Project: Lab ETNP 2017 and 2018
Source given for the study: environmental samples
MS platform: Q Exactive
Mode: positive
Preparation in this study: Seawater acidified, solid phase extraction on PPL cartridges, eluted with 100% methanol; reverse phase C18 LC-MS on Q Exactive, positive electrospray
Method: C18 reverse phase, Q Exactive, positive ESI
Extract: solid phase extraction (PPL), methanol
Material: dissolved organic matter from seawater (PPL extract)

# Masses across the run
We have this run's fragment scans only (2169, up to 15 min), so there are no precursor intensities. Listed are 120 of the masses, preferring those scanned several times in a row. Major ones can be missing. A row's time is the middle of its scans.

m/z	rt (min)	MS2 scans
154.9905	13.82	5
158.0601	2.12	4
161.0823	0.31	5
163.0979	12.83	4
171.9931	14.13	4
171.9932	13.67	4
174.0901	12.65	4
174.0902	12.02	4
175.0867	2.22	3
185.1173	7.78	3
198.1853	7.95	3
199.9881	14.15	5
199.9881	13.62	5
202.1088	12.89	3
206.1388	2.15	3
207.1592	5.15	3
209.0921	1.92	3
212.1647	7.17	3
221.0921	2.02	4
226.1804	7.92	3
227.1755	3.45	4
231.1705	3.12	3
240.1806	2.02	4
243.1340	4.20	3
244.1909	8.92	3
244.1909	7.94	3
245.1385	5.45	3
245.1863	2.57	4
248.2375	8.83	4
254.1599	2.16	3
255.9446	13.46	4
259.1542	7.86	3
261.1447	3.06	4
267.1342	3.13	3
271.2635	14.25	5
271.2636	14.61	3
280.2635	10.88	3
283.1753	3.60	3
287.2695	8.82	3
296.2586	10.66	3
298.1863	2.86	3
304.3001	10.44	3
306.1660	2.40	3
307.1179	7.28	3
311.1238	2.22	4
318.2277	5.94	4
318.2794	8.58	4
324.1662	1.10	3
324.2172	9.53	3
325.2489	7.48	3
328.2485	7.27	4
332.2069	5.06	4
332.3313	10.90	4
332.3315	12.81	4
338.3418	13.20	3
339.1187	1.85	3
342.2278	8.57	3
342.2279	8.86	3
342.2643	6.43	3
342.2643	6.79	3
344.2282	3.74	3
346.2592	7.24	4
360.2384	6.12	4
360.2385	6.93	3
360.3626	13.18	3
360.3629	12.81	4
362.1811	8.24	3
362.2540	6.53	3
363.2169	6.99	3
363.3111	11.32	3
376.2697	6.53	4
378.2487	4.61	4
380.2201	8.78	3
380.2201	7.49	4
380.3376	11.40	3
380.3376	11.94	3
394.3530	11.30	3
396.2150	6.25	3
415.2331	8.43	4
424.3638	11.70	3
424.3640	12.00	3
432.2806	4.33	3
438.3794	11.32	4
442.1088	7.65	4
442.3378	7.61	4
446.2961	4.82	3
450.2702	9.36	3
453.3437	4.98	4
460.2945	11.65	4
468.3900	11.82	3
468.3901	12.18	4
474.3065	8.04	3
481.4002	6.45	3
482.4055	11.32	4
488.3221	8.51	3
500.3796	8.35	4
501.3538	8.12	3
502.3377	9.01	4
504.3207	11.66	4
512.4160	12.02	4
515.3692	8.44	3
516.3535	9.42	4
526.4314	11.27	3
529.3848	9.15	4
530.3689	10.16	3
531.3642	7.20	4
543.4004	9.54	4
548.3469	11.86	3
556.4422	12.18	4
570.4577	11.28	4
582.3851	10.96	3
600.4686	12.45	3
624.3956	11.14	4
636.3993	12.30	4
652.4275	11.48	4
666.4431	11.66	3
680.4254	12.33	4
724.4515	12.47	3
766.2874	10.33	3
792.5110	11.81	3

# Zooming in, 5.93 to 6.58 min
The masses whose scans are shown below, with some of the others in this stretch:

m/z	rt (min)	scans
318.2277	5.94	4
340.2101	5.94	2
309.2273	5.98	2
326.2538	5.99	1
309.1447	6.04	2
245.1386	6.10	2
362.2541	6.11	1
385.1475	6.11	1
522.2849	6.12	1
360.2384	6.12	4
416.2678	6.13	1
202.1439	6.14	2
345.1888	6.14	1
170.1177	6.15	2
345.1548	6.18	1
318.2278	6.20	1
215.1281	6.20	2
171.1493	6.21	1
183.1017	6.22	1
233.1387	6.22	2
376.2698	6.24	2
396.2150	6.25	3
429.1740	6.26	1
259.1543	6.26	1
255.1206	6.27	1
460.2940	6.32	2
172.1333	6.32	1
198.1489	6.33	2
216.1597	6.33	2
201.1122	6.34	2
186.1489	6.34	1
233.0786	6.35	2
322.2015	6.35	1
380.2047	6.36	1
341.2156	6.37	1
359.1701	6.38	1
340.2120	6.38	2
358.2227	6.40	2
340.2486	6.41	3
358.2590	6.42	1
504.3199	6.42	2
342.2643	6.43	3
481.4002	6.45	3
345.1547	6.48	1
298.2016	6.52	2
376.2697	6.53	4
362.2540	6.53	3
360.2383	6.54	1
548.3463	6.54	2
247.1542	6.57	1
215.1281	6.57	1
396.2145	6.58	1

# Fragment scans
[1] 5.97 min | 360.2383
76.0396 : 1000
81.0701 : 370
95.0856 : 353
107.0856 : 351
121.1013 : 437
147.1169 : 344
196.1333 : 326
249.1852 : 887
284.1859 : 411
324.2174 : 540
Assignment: Best ion formula, uncertain: C18H34NO6+. Another ion of the same compound would help confirm this. Estimated probability 0.61.
Annotated peaks: 324.2174 C18H30NO4+ loss of 2 H2O; 284.1859 C15H26NO4+ loss of C3H8O2; 249.1852 C16H25O2+; 196.1333 C11H18NO2+; 147.1169 C11H15+; 121.1013 C9H13+; 107.0856 C8H11+; 95.0856 C7H11+; 81.0701 C6H9+; 76.0396 C2H6NO2+

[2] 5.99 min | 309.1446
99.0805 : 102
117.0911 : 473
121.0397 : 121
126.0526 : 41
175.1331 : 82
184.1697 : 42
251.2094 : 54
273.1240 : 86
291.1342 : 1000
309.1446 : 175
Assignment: Ion C15H21N2O5+, likely [M+H]+ of C15H20N2O5; structure open. Estimated probability 0.72.
Annotated peaks: 309.1446 precursor; 291.1342 C15H19N2O4+ loss of H2O; 273.1240 C15H17N2O3+ loss of 2 H2O; 121.0397 C6H5N2O+; 117.0911 C6H13O2+; 99.0805 C6H11O+

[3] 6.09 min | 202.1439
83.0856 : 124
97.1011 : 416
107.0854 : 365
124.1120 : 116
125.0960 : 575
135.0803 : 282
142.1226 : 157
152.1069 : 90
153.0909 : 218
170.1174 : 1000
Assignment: Ion formula C10H20NO3+; adduct and structure open. Estimated probability 1.00. Likely class: Fatty Acyls.
Annotated peaks: 170.1174 C9H16NO2+ loss of CH4O; 153.0909 C9H13O2+; 152.1069 C9H14NO+; 142.1226 C8H16NO+ loss of C2H4O2; 135.0803 C9H11O+; 125.0960 C8H13O+ loss of C2H7NO2; 124.1120 C8H14N+ loss of C2H6O3; 107.0854 C8H11+; 97.1011 C7H13+; 83.0856 C6H11+

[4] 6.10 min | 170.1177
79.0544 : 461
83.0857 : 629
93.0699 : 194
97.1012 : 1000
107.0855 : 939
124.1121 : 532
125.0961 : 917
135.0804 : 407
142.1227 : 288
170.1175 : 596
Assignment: Ion formula C9H16NO2+; adduct and structure open. May be an in-source fragment. Estimated probability 1.00.
Annotated peaks: 170.1175 precursor; 142.1227 C8H16NO+ loss of CO; 135.0804 C9H11O+ loss of H2O + NH3; 125.0961 C8H13O+ loss of CH3NO; 124.1121 C8H14N+ loss of CH2O2; 107.0855 C8H11+ loss of CH5NO2; 97.1012 C7H13+ loss of C2H3NO2; 93.0699 C7H9+ loss of C2H7NO2; 83.0857 C6H11+ loss of C3H5NO2; 79.0544 C6H7+ loss of C3H9NO2

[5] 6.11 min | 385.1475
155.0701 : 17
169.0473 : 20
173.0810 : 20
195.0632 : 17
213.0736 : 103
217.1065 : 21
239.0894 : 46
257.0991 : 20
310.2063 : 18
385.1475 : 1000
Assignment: Ion C16H26NaO9+, likely [M+Na]+ of C16H26O9; structure open. Estimated probability 0.95.
Possible structures for C16H26O9 [M+Na]+ (probability): O=C(O)CCCCC(=O)OCCOC(=O)CCCCC(=O)OCCO (in silico), p=19%; other, p=81%
Annotated peaks: 385.1475 precursor; 257.0991 C10H18NaO6+; 239.0894 C10H16NaO5+; 217.1065 C10H17O5+; 213.0736 C8H14NaO5+; 195.0632 C8H12NaO4+; 173.0810 C8H13O4+; 169.0473 C6H10NaO4+; 155.0701 C8H11O3+

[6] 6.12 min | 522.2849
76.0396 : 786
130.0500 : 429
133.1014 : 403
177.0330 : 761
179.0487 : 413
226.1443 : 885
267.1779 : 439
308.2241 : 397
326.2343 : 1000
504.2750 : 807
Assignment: Losses from the precursor: H2O to 504.2750. Low-mass fragments fit 133.1014 C10H13+, 130.0500 C5H8NO3+, 76.0396 C2H6NO2+.

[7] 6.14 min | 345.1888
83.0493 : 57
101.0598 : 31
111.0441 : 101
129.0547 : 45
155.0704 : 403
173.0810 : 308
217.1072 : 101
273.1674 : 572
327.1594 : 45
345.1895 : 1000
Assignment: Best ion formula, uncertain: C15H30NaO7+. The call may need more than this one scan. Estimated probability 0.51.
Possible structures for C15H30O7 [M+Na]+ (probability): CCCCOCCOCCOCCOCCOCCC(=O)O, p=24%; other, p=76%
Annotated peaks: 345.1895 precursor; 273.1674 C12H26NaO5+ loss of C3H4O2; 217.1072 C10H17O5+; 173.0810 C8H13O4+; 155.0704 C8H11O3+; 129.0547 C6H9O3+; 111.0441 C6H7O2+; 101.0598 C5H9O2+; 83.0493 C5H7O+

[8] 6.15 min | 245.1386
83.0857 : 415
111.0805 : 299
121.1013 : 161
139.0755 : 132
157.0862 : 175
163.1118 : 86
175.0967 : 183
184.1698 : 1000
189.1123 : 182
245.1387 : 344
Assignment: Ion C12H21O5+, likely [M+H]+ of C12H20O5; structure open. Estimated probability 0.81.
Annotated peaks: 245.1387 precursor; 189.1123 C9H17O4+ loss of C3H4O; 175.0967 C8H15O4+ loss of C4H6O; 163.1118 C11H15O+; 157.0862 C8H13O3+ loss of C4H8O2; 139.0755 C8H11O2+; 121.1013 C9H13+; 111.0805 C7H11O+; 83.0857 C6H11+

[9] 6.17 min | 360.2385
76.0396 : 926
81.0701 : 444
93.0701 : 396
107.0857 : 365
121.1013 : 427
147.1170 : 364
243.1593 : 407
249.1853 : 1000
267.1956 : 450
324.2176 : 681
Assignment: Ion formula C18H34NO6+; adduct and structure open. A better scan would help confirm this. Estimated probability 0.96.
Annotated peaks: 324.2176 C18H30NO4+ loss of 2 H2O; 267.1956 C16H27O3+ loss of C2H7NO3; 249.1853 C16H25O2+; 243.1593 C13H23O4+; 147.1170 C11H15+; 121.1013 C9H13+; 107.0857 C8H11+; 93.0701 C7H9+; 81.0701 C6H9+; 76.0396 C2H6NO2+

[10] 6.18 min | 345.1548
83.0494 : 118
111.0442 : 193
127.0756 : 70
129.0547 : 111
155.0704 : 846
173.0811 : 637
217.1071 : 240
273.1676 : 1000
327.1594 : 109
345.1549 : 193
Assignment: Appears at about the same time as scan 5, and the two masses fit one molecule, C16H26O9, as [M+Na]+ there and [M+H-H2O]+ here. So this ion is probably C16H25O8+.
Annotated peaks: 345.1549 precursor; 217.1071 C10H17O5+; 173.0811 C8H13O4+; 155.0704 C8H11O3+; 129.0547 C6H9O3+; 127.0756 C7H11O2+; 111.0442 C6H7O2+; 83.0494 C5H7O+

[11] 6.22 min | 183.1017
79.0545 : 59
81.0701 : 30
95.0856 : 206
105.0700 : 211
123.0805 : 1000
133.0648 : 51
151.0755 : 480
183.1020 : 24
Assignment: Ion formula C10H15O3+; adduct and structure open. May be an in-source fragment. Estimated probability 1.00.
Annotated peaks: 183.1020 precursor; 151.0755 C9H11O2+ loss of CH4O; 133.0648 C9H9O+; 123.0805 C8H11O+ loss of C2H4O2; 105.0700 C8H9+ loss of C2H6O3; 95.0856 C7H11+ loss of C3H4O3; 79.0545 C6H7+

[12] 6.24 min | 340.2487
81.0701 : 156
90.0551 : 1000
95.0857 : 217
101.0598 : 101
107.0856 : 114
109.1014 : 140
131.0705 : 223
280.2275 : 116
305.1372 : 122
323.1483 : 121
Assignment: A weak lead: FA 16:2;O amide of alanine, C19H33NO4, [M+H]+. Estimated probability 0.68.
Annotated peaks: 280.2275 C17H30NO2+ loss of C2H4O2; 131.0705 C6H11O3+; 109.1014 C8H13+; 107.0856 C8H11+; 101.0598 C5H9O2+; 95.0857 C7H11+; 90.0551 C3H8NO2+; 81.0701 C6H9+

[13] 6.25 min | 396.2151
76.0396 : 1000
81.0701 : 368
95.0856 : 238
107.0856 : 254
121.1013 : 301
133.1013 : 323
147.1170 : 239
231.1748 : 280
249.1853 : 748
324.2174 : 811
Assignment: Tentative formulas, best first: C18H35ClNO6+, score 0.09. Low-mass fragments fit 147.1170 C11H15+, 133.1013 C10H13+, 121.1013 C9H13+, 107.0856 C8H11+, 95.0856 C7H11+, 81.0701 C6H9+, 76.0396 C2H6NO2+.

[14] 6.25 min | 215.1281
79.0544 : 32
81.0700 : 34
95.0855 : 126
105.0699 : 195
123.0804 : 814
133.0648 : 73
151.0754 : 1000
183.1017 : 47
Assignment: Ion formula C11H19O4+; adduct and structure open. Estimated probability 1.00. Likely class: Fatty Acyls.
Annotated peaks: 183.1017 C10H15O3+ loss of CH4O; 151.0754 C9H11O2+; 133.0648 C9H9O+; 123.0804 C8H11O+ loss of C3H8O3; 105.0699 C8H9+; 95.0855 C7H11+

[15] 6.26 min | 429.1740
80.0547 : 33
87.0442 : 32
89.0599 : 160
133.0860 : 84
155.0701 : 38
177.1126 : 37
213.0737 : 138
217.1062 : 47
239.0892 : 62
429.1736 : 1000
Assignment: Ion C18H30NaO10+, likely [M+Na]+ of C18H30O10; structure open. Estimated probability 0.75.
Annotated peaks: 429.1736 precursor; 239.0892 C10H16NaO5+; 213.0737 C8H14NaO5+; 177.1126 C8H17O4+; 155.0701 C8H11O3+; 133.0860 C6H13O3+; 89.0599 C4H9O2+; 87.0442 C4H7O2+

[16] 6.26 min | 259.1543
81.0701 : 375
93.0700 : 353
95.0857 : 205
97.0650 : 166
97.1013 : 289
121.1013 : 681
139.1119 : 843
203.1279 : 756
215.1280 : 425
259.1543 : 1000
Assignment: Best ion formula, uncertain: C13H23O5+. Estimated probability 0.88.
Possible structures for C13H22O5 [M+H]+ (probability): 10-(oxiran-2-ylmethoxy)-10-oxodecanoic acid, O=C(O)CCCCCCCCC(=O)OCC1CO1, p=25%; other, p=75%
Annotated peaks: 259.1543 precursor; 215.1280 C11H19O4+ loss of C2H4O; 203.1279 C10H19O4+ loss of C3H4O; 139.1119 C9H15O+; 121.1013 C9H13+; 97.1013 C7H13+; 97.0650 C6H9O+; 95.0857 C7H11+; 93.0700 C7H9+; 81.0701 C6H9+

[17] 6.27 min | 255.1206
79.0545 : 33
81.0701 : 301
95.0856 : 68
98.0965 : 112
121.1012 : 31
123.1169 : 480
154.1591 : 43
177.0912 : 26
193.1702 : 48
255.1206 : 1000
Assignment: Ion formula C11H20NaO5+; adduct and structure open. Another ion of the same compound would help confirm this. Estimated probability 0.98.
Annotated peaks: 255.1206 precursor; 177.0912 C11H13O2+; 123.1169 C9H15+; 121.1012 C9H13+; 95.0856 C7H11+; 81.0701 C6H9+; 79.0545 C6H7+

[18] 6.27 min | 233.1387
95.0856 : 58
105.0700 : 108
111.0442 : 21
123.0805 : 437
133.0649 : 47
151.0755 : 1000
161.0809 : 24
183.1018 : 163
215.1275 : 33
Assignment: Ion C11H21O5+, likely [M+H]+ of C11H20O5; structure open. Estimated probability 0.98.
Annotated peaks: 183.1018 C10H15O3+; 151.0755 C9H11O2+; 133.0649 C9H9O+; 123.0805 C8H11O+; 105.0700 C8H9+; 95.0856 C7H11+

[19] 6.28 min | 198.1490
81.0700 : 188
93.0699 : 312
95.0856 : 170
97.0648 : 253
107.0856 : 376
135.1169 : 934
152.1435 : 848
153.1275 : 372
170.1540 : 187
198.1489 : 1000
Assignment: Ion formula C11H20NO2+; adduct and structure open. Estimated probability 1.00.
Annotated peaks: 198.1489 precursor; 170.1540 C10H20NO+ loss of CO; 153.1275 C10H17O+ loss of CH3NO; 152.1435 C10H18N+ loss of CH2O2; 135.1169 C10H15+ loss of CH5NO2; 107.0856 C8H11+ loss of C3H9NO2; 97.0648 C6H9O+; 95.0856 C7H11+; 93.0699 C7H9+; 81.0700 C6H9+

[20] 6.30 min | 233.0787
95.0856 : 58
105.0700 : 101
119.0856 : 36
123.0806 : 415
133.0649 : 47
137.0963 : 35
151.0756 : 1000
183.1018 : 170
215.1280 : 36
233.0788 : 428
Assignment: Ion C11H14NaO4+, likely [M+Na]+ of C11H14O4; structure open. Estimated probability 0.95.
Possible structures for C11H14O4 [M+Na]+ (probability): COc1ccc(CCC(=O)O)cc1OC, p=16%; other, p=84%
Annotated peaks: 233.0788 precursor; 151.0756 C9H11O2+ loss of C2H3NaO2; 133.0649 C9H9O+; 123.0806 C8H11O+; 105.0700 C8H9+; 95.0856 C7H11+

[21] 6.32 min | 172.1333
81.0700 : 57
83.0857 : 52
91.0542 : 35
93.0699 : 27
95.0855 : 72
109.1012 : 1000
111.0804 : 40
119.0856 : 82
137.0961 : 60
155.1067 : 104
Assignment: Ion C9H18NO2+, likely [M+NH4]+ of C9H14O2; structure open. Estimated probability 0.83.
Annotated peaks: 155.1067 C9H15O2+ loss of NH3; 137.0961 C9H13O+ loss of H2O + NH3; 119.0856 C9H11+ loss of 2 H2O + NH3; 109.1012 C8H13+ loss of CH5NO2; 95.0855 C7H11+ loss of C2H7NO2; 83.0857 C6H11+ loss of C3H7NO2; 81.0700 C6H9+ loss of C3H9NO2

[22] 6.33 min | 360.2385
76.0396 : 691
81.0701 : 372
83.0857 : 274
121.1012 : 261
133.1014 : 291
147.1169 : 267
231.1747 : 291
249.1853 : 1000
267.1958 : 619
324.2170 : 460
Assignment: Ion C18H34NO6+, likely [M+H]+ of C18H33NO6; structure open. Estimated probability 0.96. Likely class: Carboxylic acids and derivatives.
Annotated peaks: 324.2170 C18H30NO4+ loss of 2 H2O; 267.1958 C16H27O3+ loss of C2H7NO3; 249.1853 C16H25O2+; 231.1747 C16H23O+; 147.1169 C11H15+; 133.1014 C10H13+; 121.1012 C9H13+; 83.0857 C6H11+; 81.0701 C6H9+; 76.0396 C2H6NO2+

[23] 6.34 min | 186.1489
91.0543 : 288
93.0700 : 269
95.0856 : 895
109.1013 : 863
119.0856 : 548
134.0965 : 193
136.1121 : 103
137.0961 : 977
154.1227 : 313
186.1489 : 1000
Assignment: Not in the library, but it fragments like gabapentin (NCC1(CC(=O)O)CCCCC1) offset by +14.0157 = +CH2. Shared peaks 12, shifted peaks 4. So [M+H]+ of C10H19NO2. Treat the relationship as a lead only.
Annotated peaks: 186.1489 precursor; 154.1227 C9H16NO+ loss of CH4O; 137.0961 C9H13O+; 136.1121 C9H14N+; 119.0856 C9H11+; 109.1013 C8H13+ loss of C2H7NO2; 95.0856 C7H11+ loss of C3H9NO2; 93.0700 C7H9+; 91.0543 C7H7+

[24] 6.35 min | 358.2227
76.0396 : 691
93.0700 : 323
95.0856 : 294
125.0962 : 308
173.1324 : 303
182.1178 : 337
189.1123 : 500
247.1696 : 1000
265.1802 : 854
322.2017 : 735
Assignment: Ion C18H32NO6+, likely [M+H]+ of C18H31NO6; structure open. Estimated probability 0.87.
Annotated peaks: 322.2017 C18H28NO4+ loss of 2 H2O; 265.1802 C16H25O3+ loss of C2H7NO3; 247.1696 C16H23O2+; 189.1123 C9H17O4+; 182.1178 C10H16NO2+; 173.1324 C13H17+; 125.0962 C8H13O+; 95.0856 C7H11+; 93.0700 C7H9+; 76.0396 C2H6NO2+

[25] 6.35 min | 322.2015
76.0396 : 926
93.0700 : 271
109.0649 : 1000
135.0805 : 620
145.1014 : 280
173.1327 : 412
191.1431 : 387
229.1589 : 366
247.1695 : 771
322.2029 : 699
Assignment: Elutes with scan 24, and together they fit one molecule, C18H31NO6, as [M+H]+ there and [M+H-2H2O]+ here. That would make the ion C18H28NO4+.
Annotated peaks: 322.2029 precursor; 247.1695 C16H23O2+ loss of C2H5NO2; 229.1589 C16H21O+ loss of C2H7NO3; 191.1431 C13H19O+; 173.1327 C13H17+; 145.1014 C11H13+; 135.0805 C9H11O+; 109.0649 C7H9O+; 93.0700 C7H9+

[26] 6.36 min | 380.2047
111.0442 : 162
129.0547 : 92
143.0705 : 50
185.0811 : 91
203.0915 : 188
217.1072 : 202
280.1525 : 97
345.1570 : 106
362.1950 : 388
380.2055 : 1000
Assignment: Comes out with scan 24, and together they fit one molecule, C18H31NO6, as [M+H]+ there and [M+Na]+ here. That would make the ion C18H31NNaO6+.
Annotated peaks: 380.2055 precursor; 362.1950 C18H29NNaO5+ loss of H2O; 280.1525 C13H23NNaO4+; 217.1072 C10H17O5+; 203.0915 C9H15O5+; 185.0811 C9H13O4+; 143.0705 C7H11O3+; 129.0547 C6H9O3+; 111.0442 C6H7O2+

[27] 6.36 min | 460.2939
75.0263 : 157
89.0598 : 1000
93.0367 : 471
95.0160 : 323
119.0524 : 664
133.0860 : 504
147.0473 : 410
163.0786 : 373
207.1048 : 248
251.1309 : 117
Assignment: Low-mass fragments fit 133.0860 C6H13O3+, 89.0598 C4H9O2+. Often a marker: 133.0860 (polyethylene glycol unit), 89.0598 (polyethylene glycol unit); isomers are possible.

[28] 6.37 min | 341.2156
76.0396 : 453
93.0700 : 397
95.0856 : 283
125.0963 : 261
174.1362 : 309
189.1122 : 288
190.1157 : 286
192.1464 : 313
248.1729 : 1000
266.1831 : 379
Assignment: Best ion formula, uncertain: C18H30NO5+. What was isolated is the M+1 isotope of that ion. Estimated probability 0.88.

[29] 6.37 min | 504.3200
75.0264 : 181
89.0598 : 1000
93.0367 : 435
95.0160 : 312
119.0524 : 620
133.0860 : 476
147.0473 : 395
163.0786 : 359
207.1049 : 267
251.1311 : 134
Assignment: Low-mass fragments fit 133.0860 C6H13O3+, 89.0598 C4H9O2+. Often a marker: 133.0860 (polyethylene glycol unit), 89.0598 (polyethylene glycol unit); isomers are possible.

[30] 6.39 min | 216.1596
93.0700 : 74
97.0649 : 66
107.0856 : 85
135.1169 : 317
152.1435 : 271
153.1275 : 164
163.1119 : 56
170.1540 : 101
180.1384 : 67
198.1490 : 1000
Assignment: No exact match. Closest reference: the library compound, CCCC(C)CC(CN)CC(=O)O ([M+H]+ 188.1645), shifted by +27.9949 (+CO). (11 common, 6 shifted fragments) Ion C11H22NO3+, neutral C11H21NO3. The scaffold is a hypothesis.
Annotated peaks: 198.1490 C11H20NO2+ loss of H2O; 180.1384 C11H18NO+ loss of 2 H2O; 170.1540 C10H20NO+ loss of CH2O2; 163.1119 C11H15O+ loss of 2 H2O + NH3; 153.1275 C10H17O+ loss of CH5NO2; 152.1435 C10H18N+ loss of CH2O2 + H2O; 135.1169 C10H15+; 107.0856 C8H11+; 97.0649 C6H9O+; 93.0700 C7H9+

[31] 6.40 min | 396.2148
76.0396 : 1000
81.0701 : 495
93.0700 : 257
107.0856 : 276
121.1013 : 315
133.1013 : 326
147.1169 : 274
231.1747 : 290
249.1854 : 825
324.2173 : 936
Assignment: Ion C19H35KNO5+, likely [M+K]+ of C19H35NO5; structure open. Another ion of the same compound would help confirm this. Estimated probability 0.82.
Annotated peaks: 324.2173 C18H30NO4+; 249.1854 C16H25O2+; 231.1747 C16H23O+; 147.1169 C11H15+; 133.1013 C10H13+; 121.1013 C9H13+; 107.0856 C8H11+; 93.0700 C7H9+; 81.0701 C6H9+; 76.0396 C2H6NO2+

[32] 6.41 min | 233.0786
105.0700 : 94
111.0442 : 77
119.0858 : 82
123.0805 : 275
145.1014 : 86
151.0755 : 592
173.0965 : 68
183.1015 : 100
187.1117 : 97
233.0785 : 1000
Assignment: Ion C11H14NaO4+, likely [M+Na]+ of C11H14O4; structure open. Estimated probability 0.76.
Annotated peaks: 233.0785 precursor; 151.0755 C9H11O2+ loss of C2H3NaO2; 123.0805 C8H11O+; 119.0858 C9H11+; 111.0442 C6H7O2+; 105.0700 C8H9+

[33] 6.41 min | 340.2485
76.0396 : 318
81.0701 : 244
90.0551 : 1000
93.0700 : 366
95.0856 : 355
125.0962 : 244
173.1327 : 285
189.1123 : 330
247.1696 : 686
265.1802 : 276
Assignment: A weak lead: FA 16:2;O amide of alanine, C19H33NO4, [M+H]+. Estimated probability 0.54.
Annotated peaks: 265.1802 C16H25O3+ loss of C3H9NO; 247.1696 C16H23O2+; 189.1123 C9H17O4+; 173.1327 C13H17+; 125.0962 C8H13O+; 95.0856 C7H11+; 93.0700 C7H9+; 90.0551 C3H8NO2+; 81.0701 C6H9+; 76.0396 C2H6NO2+

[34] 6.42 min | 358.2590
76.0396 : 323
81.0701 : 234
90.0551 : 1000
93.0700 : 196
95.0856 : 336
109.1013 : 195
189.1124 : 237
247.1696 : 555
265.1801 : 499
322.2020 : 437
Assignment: Ion C19H36NO5+, likely [M+H]+ of C19H35NO5; structure open. Estimated probability 0.96.
Annotated peaks: 265.1801 C16H25O3+; 247.1696 C16H23O2+; 189.1124 C9H17O4+; 109.1013 C8H13+; 95.0856 C7H11+; 93.0700 C7H9+; 90.0551 C3H8NO2+; 81.0701 C6H9+; 76.0396 C2H6NO2+

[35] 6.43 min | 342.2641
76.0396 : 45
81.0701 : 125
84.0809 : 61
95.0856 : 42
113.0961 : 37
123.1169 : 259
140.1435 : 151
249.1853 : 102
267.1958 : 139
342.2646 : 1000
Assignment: Ion formula C19H36NO4+; adduct and structure open. Estimated probability 1.00.
Annotated peaks: 342.2646 precursor; 267.1958 C16H27O3+ loss of C3H9NO; 249.1853 C16H25O2+; 140.1435 C9H18N+; 123.1169 C9H15+; 113.0961 C7H13O+; 95.0856 C7H11+; 84.0809 C5H10N+; 81.0701 C6H9+; 76.0396 C2H6NO2+

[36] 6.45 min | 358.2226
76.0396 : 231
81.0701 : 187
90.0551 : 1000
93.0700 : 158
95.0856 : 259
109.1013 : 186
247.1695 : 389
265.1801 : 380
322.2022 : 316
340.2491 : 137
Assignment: Ion C18H32NO6+, likely [M+H]+ of C18H31NO6; structure open. Estimated probability 0.85.
Annotated peaks: 322.2022 C18H28NO4+ loss of 2 H2O; 265.1801 C16H25O3+ loss of C2H7NO3; 247.1695 C16H23O2+; 109.1013 C8H13+; 95.0856 C7H11+; 93.0700 C7H9+; 90.0551 C3H8NO2+; 81.0701 C6H9+; 76.0396 C2H6NO2+

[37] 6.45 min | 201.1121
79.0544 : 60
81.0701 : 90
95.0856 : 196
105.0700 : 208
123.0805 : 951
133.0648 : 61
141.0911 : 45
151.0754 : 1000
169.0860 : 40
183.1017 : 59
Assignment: Ion formula C10H17O4+; adduct and structure open. Estimated probability 1.00.
Annotated peaks: 183.1017 C10H15O3+ loss of H2O; 151.0754 C9H11O2+; 141.0911 C8H13O2+ loss of C2H4O2; 133.0648 C9H9O+; 123.0805 C8H11O+ loss of C2H6O3; 105.0700 C8H9+; 95.0856 C7H11+; 81.0701 C6H9+; 79.0544 C6H7+

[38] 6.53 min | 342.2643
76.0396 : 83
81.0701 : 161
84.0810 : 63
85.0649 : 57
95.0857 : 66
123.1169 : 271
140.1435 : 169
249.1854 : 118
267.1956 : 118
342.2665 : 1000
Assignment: Tentative formulas, best first: C19H36NO4+, score 0.89. Under C19H36NO4+: fragments: 267.1956 C16H27O3+, 249.1854 C16H25O2+, 140.1435 C9H18N+, 123.1169 C9H15+, 95.0857 C7H11+, 85.0649 C5H9O+, 84.0810 C5H10N+, 81.0701 C6H9+, 76.0396 C2H6NO2+.

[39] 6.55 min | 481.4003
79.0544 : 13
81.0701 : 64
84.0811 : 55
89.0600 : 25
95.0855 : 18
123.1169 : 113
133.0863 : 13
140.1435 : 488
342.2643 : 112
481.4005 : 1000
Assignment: Formula C28H52N2O4, ion [M+H]+. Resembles Bis(2,2,6,6-tetramethyl-4-piperidyl)sebacate (CC1(C)CC(OC(=O)CCCCCCCCC(=O)OC2CC(C)(C)NC(C)(C)C2)CC(C)(C)N1) but not peak for peak; possibly an isomer.
Annotated peaks: 481.4005 precursor; 342.2643 C19H36NO4+; 140.1435 C9H18N+; 123.1169 C9H15+; 84.0811 C5H10N+; 81.0701 C6H9+

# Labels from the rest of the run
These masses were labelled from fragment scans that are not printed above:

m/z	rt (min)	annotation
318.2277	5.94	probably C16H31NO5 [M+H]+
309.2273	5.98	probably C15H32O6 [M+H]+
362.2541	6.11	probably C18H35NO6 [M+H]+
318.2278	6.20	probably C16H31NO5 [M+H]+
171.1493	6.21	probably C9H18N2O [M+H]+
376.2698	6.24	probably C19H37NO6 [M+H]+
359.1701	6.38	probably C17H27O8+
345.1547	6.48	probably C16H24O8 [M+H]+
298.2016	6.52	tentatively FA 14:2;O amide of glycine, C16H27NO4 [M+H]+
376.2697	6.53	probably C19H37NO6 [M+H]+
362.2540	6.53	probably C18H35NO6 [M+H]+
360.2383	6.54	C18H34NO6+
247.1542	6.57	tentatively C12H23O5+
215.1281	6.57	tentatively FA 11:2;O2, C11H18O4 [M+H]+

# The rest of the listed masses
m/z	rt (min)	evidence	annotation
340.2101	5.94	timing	probably [M+Na]+ of the molecule that gives 318.2277 (C16H31NO5)
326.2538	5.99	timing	probably [M+NH4]+ of the molecule that gives 309.2273 (C15H32O6)
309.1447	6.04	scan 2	probably C15H20N2O5 [M+H]+
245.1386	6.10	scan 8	probably C12H20O5 [M+H]+
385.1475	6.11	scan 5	probably C16H26O9 [M+Na]+
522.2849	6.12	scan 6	no label
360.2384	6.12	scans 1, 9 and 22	probably C18H33NO6 [M+H]+
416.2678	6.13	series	probably an ethoxylated polymer, one of a series 44.026 Da apart in neutral mass
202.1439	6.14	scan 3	C10H20NO3+
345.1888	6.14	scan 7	tentatively C15H30NaO7+
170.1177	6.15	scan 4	C9H16NO2+
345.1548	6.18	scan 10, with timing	probably [M+H-H2O]+ of the molecule that gives 385.1475 (C16H26O9)
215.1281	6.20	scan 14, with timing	probably [M+H-H2O]+ of the molecule that gives 233.1387 (C11H20O5)
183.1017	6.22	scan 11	C10H15O3+
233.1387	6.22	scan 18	probably C11H20O5 [M+H]+
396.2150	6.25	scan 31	probably C19H35NO5 [M+K]+
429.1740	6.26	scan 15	probably C18H30O10 [M+Na]+
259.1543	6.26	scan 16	tentatively C13H23O5+
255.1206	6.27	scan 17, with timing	probably [M+Na]+ of the molecule that gives 233.1387 (C11H20O5)
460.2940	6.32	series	probably an ethoxylated polymer, one of a series 44.026 Da apart in neutral mass
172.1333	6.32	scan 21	probably C9H14O2 [M+NH4]+
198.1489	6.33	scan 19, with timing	probably [M+H-H2O]+ of the molecule that gives 216.1597 (C11H21NO3)
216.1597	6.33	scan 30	probably C11H21NO3 [M+H]+
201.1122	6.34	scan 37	C10H17O4+
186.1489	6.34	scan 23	probably C10H19NO2 [M+H]+
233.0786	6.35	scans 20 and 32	probably C11H14O4 [M+Na]+
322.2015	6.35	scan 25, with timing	probably [M+H-2H2O]+ of the molecule that gives 358.2227 (C18H31NO6)
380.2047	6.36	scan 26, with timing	probably [M+Na]+ of the molecule that gives 358.2227 (C18H31NO6)
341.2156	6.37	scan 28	perhaps an isotope peak of C18H30NO5+
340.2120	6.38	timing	probably [M+H-H2O]+ of the molecule that gives 358.2227 (C18H31NO6)
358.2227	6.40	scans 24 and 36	probably C18H31NO6 [M+H]+
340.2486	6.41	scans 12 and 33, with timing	tentatively FA 16:2;O amide of alanine, C19H33NO4 [M+H]+, though it may just be [M+H-H2O]+ of the molecule that gives 358.2590 (C19H35NO5)
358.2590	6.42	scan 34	probably C19H35NO5 [M+H]+
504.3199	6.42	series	probably an ethoxylated polymer, one of a series 44.026 Da apart in neutral mass
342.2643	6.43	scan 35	C19H36NO4+
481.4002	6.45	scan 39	tentatively Bis(2,2,6,6-tetramethyl-4-piperidyl)sebacate or an isomer, C28H52N2O4 [M+H]+, usually a lab contaminant
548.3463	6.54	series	probably an ethoxylated polymer, one of a series 44.026 Da apart in neutral mass
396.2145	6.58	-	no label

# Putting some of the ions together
- At 5.94 min, 2 masses probably come from one molecule, C16H31NO5: 318.2277 [M+H]+ and 340.2101 [M+Na]+.
- At 5.98 min, 2 masses probably come from one molecule, C15H32O6: 309.2273 [M+H]+ and 326.2538 [M+NH4]+.
- At 6.11 min, 2 masses probably come from one molecule, C16H26O9: 385.1475 [M+Na]+ and 345.1548 [M+H-H2O]+.
- At 6.22 min, 3 masses probably come from one molecule, C11H20O5: 233.1387 [M+H]+, 255.1206 [M+Na]+ and 215.1281 [M+H-H2O]+.
- At 6.33 min, 2 masses probably come from one molecule, C11H21NO3: 216.1597 [M+H]+ and 198.1489 [M+H-H2O]+.
- At 6.40 min, 4 masses probably come from one molecule, C18H31NO6: 358.2227 [M+H]+, 380.2047 [M+Na]+, 340.2120 [M+H-H2O]+ and 322.2015 [M+H-2H2O]+.